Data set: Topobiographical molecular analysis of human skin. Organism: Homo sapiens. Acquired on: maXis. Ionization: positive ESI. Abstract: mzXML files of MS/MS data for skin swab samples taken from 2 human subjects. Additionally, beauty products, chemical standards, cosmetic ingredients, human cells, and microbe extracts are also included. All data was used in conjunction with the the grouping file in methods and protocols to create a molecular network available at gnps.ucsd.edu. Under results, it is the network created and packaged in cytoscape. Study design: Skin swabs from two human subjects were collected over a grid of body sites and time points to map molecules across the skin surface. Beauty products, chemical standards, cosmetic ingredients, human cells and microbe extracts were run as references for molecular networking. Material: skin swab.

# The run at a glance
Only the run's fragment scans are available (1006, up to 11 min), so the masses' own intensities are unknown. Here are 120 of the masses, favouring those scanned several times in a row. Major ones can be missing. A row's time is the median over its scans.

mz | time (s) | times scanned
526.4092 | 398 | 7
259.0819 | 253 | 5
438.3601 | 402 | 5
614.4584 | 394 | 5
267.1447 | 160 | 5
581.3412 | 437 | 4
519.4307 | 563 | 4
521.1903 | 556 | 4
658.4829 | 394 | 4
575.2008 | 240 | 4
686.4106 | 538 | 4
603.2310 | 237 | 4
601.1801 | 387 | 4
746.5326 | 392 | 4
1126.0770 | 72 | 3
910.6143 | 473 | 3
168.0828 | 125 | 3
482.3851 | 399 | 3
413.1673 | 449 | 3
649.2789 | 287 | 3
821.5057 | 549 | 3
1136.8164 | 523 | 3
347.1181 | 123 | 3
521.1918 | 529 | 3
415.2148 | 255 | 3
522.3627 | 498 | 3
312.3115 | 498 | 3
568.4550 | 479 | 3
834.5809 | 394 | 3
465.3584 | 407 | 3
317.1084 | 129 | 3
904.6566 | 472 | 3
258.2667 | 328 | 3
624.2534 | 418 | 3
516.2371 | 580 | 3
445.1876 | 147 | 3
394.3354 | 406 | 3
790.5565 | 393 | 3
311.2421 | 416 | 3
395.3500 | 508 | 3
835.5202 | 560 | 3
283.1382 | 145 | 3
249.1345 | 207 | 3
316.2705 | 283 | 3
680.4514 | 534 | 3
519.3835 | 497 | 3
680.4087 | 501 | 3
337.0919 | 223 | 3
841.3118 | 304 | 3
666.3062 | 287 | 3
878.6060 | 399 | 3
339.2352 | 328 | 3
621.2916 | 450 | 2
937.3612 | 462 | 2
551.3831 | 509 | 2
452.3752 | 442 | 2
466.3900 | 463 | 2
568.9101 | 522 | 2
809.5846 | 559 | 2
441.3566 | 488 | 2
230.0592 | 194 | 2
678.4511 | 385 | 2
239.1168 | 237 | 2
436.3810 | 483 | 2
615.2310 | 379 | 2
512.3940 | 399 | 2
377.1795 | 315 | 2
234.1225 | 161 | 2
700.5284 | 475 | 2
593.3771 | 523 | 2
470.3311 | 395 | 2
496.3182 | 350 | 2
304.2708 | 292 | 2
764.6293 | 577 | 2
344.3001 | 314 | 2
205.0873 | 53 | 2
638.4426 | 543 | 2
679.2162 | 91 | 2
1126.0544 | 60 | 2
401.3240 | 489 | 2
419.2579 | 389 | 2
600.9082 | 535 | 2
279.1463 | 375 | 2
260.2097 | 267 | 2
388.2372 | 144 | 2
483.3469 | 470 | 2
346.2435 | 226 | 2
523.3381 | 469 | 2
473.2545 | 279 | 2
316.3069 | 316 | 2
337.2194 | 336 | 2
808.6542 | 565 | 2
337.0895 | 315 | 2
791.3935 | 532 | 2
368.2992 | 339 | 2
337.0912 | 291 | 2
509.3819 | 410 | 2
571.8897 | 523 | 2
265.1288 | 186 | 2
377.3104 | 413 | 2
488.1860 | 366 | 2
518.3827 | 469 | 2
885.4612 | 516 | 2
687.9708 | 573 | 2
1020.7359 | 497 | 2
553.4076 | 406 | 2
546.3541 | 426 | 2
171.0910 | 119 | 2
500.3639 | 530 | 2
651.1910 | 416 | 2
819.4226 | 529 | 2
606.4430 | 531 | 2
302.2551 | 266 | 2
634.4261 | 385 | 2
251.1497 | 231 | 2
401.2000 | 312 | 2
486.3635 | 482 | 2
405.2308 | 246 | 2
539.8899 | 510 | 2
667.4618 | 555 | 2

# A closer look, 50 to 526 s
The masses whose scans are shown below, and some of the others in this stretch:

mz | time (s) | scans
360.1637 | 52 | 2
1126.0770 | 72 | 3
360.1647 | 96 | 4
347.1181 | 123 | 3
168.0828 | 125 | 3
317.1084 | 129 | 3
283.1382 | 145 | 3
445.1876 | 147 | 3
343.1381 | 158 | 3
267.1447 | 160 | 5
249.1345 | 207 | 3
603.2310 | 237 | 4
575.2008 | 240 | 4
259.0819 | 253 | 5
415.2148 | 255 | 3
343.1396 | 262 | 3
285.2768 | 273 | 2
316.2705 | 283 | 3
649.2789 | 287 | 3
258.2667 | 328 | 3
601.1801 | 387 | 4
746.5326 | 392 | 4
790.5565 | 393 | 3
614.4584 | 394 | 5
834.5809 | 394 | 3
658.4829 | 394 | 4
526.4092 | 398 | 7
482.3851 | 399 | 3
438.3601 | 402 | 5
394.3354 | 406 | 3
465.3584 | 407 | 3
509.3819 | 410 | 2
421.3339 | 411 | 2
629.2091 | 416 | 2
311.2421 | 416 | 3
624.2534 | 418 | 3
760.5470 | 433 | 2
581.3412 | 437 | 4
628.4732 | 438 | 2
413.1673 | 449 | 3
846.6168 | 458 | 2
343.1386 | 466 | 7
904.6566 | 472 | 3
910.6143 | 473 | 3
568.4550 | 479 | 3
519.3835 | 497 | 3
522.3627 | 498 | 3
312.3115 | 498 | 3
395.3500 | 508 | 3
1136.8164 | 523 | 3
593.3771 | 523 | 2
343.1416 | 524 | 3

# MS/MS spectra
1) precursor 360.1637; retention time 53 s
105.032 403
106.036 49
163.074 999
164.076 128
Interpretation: Best ion formula, uncertain: C16H26NO8+. A better scan would help confirm this.
Assigned peaks:
  105.032 C7H5O+
  163.074 C10H11O2+

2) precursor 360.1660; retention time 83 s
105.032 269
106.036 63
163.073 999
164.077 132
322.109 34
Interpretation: Best ion formula, uncertain: C16H26NO8+. A better scan would help confirm this.
Assigned peaks:
  105.032 C7H5O+
  163.073 C10H11O2+

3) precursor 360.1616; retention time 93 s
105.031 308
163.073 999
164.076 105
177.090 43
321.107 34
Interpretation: Ion C16H26NO8+, likely [M+NH4]+ of C16H22O8; structure open. A better scan would help confirm this.
Assigned peaks:
  163.073 C10H11O2+
  177.090 C11H13O2+

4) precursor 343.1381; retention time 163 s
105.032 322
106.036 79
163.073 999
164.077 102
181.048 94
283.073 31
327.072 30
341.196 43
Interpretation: Best ion formula, uncertain: C17H19N4O4+. A better scan would help confirm this.
Assigned peaks:
  105.032 C7H5O+
  181.048 C9H9O4+

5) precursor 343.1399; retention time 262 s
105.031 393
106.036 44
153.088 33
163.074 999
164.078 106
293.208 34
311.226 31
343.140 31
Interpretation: Best ion formula, uncertain: C16H23O8+. This ion alone may not settle the call.
Assigned peaks:
  105.031 C7H5O+
  163.074 C10H11O2+
  343.140 C16H23O8+ (precursor)

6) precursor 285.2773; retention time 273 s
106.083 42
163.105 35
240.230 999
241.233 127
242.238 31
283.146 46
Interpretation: Best ion formula, uncertain: C18H37O2+. A better scan would help confirm this.

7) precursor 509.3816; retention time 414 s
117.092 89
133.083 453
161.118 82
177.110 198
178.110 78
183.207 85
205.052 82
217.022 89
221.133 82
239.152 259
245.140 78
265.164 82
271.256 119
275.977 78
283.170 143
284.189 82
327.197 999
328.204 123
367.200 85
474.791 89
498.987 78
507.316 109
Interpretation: Best ion formula, uncertain: C30H53O6+. A better scan would help confirm this. Some main peaks are unassigned, so the spectrum may be mixed.

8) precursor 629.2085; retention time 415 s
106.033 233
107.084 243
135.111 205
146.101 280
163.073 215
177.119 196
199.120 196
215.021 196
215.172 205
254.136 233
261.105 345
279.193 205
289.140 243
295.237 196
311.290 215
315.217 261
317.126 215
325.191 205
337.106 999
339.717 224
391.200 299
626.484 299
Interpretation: Best ion formula, uncertain: C26H38NaO16+. This ion alone may not settle the call.
Assigned peaks:
  261.105 C13H18NaO4+
  315.217 C17H31O5+

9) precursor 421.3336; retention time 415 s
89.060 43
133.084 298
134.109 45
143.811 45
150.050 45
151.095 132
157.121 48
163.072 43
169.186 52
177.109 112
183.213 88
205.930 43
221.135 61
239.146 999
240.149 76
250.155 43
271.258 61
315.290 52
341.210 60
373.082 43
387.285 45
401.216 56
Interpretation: Best ion formula, uncertain: C26H45O4+. A better scan would help confirm this. Some main peaks are unassigned, so the spectrum may be mixed.

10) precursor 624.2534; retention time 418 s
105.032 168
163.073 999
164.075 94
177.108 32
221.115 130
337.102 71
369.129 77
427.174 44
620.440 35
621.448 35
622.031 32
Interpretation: Best ion formula, uncertain: C26H42NO16+. A better scan would help confirm this.
Assigned peaks:
  105.032 C7H5O+
  163.073 C10H11O2+
  221.115 C13H17O3+
  337.102 C20H17O5+

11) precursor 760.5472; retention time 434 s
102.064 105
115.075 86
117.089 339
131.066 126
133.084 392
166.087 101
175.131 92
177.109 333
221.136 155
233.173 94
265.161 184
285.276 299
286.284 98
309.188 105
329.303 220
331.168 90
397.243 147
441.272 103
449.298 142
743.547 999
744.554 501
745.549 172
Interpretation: Best ion formula, uncertain: C37H78NO14+.
Ranked candidates for C37H74O14 [M+NH4]+:
  CCCCCCCCCCCCC(=O)OCCOCCOCCOCCOCCOCCOCCOCCOCCOCCOCCOCCO (in silico) 4%
  CCCCCCCCCCCCCCOCCOCCOCCOCCOCCOCCOCCOCCOCCOCCOCCOC(=O)O (in silico) 4%
  CCCCCCCCCCCCCOCCOCCOCCOCCOCCOCCOCCOCCOCCOCCOCCOCC(=O)O 4%
  CCCCCCCCCCCCOCCOCCOCCOCCOCCOCCOCCOCCOCCOCCOCCOCCC(=O)O 4%
  something else 84%
Assigned peaks:
  115.075 C6H11O2+
  117.089 C6H13O2+
  133.084 C6H13O3+
  166.087 C9H12NO2+
  175.131 C9H19O3+
  177.109 C8H17O4+
  221.136 C10H21O5+
  233.173 C12H25O4+
  265.161 C12H25O6+
  285.276 C18H37O2+
  309.188 C14H29O7+
  329.303 C20H41O3+
  331.168 C23H23O2+
  397.243 C18H37O9+
  441.272 C20H41O10+

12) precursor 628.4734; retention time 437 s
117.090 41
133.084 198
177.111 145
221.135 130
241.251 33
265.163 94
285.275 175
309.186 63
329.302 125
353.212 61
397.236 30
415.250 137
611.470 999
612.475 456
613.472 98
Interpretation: Tentatively Squalamine, CC(C)C(CCC(C)C1CCC2C3C(O)CC4CC(NCCCNCCCCN)CCC4(C)C3CCC12C)OS(=O)(=O)O or a related isomer (C34H65N3O5S, [M+H]+).
Ranked candidates for C34H65N3O5S [M+H]+:
  Squalamine, CC(C)C(CCC(C)C1CCC2C3C(O)CC4CC(NCCCNCCCCN)CCC4(C)C3CCC12C)OS(=O)(=O)O 37%
  something else 63%
Assigned peaks:
  117.090 C6H13O2+
  265.163 C16H25OS+
  285.275 C18H37O2+
  329.302 C20H41O3+
  415.250 C22H39O5S+

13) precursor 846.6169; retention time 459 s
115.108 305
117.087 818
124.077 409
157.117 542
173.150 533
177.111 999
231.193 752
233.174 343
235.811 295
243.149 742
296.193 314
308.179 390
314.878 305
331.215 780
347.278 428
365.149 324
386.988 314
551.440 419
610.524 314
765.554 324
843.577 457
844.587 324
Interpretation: Best ion formula, uncertain: C46H89NO10P+. A better scan would help confirm this.
Assigned peaks:
  231.193 C13H27O3+
  233.174 C12H25O4+
  347.278 C19H39O5+
  551.440 C30H64O6P+
  610.524 C37H73NO3P+
  765.554 C41H82O10P+

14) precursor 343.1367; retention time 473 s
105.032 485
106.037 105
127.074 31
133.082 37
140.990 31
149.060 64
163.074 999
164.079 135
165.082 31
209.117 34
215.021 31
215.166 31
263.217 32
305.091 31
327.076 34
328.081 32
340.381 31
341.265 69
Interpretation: Best ion formula, uncertain: C16H23O8+.
Ranked candidates for C16H22O8 [M+H]+:
  O=C(OCCCOC1OC(CO)C(O)C(O)C1O)c1ccccc1 (in silico) 10%
  something else 90%
Assigned peaks:
  105.032 C7H5O+
  149.060 C9H9O2+
  163.074 C10H11O2+

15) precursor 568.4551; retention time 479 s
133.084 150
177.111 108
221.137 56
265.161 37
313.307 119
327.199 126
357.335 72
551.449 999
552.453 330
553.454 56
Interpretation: Best ion formula, uncertain: C33H62NO6+. This spectrum alone may not be enough to confirm it.
Assigned peaks:
  313.307 C20H41O2+
  357.335 C22H45O3+

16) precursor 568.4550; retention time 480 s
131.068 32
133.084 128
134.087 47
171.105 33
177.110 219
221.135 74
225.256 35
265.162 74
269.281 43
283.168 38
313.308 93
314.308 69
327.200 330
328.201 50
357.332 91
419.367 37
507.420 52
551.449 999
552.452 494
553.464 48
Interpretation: Best ion formula, uncertain: C33H62NO6+. This spectrum alone may not be enough to confirm it.
Assigned peaks:
  221.135 C10H21O5+
  265.162 C12H25O6+
  269.281 C18H37O+
  313.308 C20H41O2+
  357.332 C22H45O3+

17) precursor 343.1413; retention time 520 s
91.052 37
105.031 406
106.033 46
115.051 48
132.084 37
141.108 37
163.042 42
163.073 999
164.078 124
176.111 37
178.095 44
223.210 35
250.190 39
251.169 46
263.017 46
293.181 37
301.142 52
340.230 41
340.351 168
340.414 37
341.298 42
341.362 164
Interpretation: Best ion formula, uncertain: C16H23O8+. A better scan would help confirm this.
Assigned peaks:
  105.031 C7H5O+
  163.073 C10H11O2+

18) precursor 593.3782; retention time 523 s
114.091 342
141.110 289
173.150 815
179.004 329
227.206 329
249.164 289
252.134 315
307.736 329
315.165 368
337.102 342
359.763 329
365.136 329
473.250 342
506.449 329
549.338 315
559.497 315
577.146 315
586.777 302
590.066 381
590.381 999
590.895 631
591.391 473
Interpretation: Best ion formula, uncertain: C32H58KO7+. This ion alone may not settle the call.

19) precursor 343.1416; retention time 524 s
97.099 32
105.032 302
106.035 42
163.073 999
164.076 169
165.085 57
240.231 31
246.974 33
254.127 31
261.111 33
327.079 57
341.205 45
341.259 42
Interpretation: Best ion formula, uncertain: C16H23O8+. A better scan would help confirm this.
Assigned peaks:
  105.032 C7H5O+
  163.073 C10H11O2+

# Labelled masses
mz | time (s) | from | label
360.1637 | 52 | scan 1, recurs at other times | tentatively C16H26NO8+ (perhaps background, or a peak's tail)
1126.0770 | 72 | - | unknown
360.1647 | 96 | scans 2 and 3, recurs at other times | probably C16H22O8 [M+NH4]+ (perhaps background, or a peak's tail)
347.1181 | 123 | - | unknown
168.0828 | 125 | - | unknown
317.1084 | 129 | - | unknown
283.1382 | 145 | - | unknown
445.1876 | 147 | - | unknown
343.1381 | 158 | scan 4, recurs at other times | tentatively C17H19N4O4+ (perhaps background, or a peak's tail)
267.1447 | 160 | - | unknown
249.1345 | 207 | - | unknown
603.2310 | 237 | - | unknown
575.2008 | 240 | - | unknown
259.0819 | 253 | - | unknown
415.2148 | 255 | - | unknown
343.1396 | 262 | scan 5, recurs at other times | tentatively C16H23O8+ (perhaps background, or a peak's tail)
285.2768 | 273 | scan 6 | tentatively C18H37O2+
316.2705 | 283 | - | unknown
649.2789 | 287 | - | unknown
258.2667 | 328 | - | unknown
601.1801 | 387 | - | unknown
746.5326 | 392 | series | likely a PEG-type polymer or detergent, one of a series with steps of C2H4O
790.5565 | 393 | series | likely a PEG-type polymer or detergent, one of a series with steps of C2H4O
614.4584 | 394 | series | likely a PEG-type polymer or detergent, one of a series with steps of C2H4O
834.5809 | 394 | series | likely a PEG-type polymer or detergent, one of a series with steps of C2H4O
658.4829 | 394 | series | likely a PEG-type polymer or detergent, one of a series with steps of C2H4O
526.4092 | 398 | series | likely a PEG-type polymer or detergent, one of a series with steps of C2H4O
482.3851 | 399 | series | likely a PEG-type polymer or detergent, one of a series with steps of C2H4O
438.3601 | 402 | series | likely a PEG-type polymer or detergent, one of a series with steps of C2H4O
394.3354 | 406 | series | likely a PEG-type polymer or detergent, one of a series with steps of C2H4O
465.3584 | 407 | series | likely a PEG-type polymer or detergent, one of a series with steps of C2H4O
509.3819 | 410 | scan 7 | tentatively C30H53O6+ (the spectrum may be mixed), in a PEG-type series, so probably a contaminant
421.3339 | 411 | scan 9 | tentatively C26H45O4+ (the spectrum may be mixed), in a PEG-type series, so probably a contaminant
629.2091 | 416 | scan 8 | tentatively C26H38NaO16+
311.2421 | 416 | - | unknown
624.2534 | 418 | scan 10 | tentatively C26H42NO16+
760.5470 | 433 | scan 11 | tentatively C37H78NO14+, in a PEG-type series, so probably a contaminant
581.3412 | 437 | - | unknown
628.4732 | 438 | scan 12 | tentatively Squalamine or an isomer, C34H65N3O5S [M+H]+
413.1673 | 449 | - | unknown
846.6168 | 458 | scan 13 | tentatively C46H89NO10P+
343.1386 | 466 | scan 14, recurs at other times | tentatively C16H23O8+ (perhaps background, or a peak's tail)
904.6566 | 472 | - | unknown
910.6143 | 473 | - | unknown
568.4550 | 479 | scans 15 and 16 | tentatively C33H62NO6+, in a PEG-type series, so probably a contaminant
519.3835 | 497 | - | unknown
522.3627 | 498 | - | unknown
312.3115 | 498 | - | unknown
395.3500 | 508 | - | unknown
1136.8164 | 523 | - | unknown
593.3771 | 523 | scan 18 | tentatively C32H58KO7+
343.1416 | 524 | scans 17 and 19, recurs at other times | tentatively C16H23O8+ (perhaps background, or a peak's tail)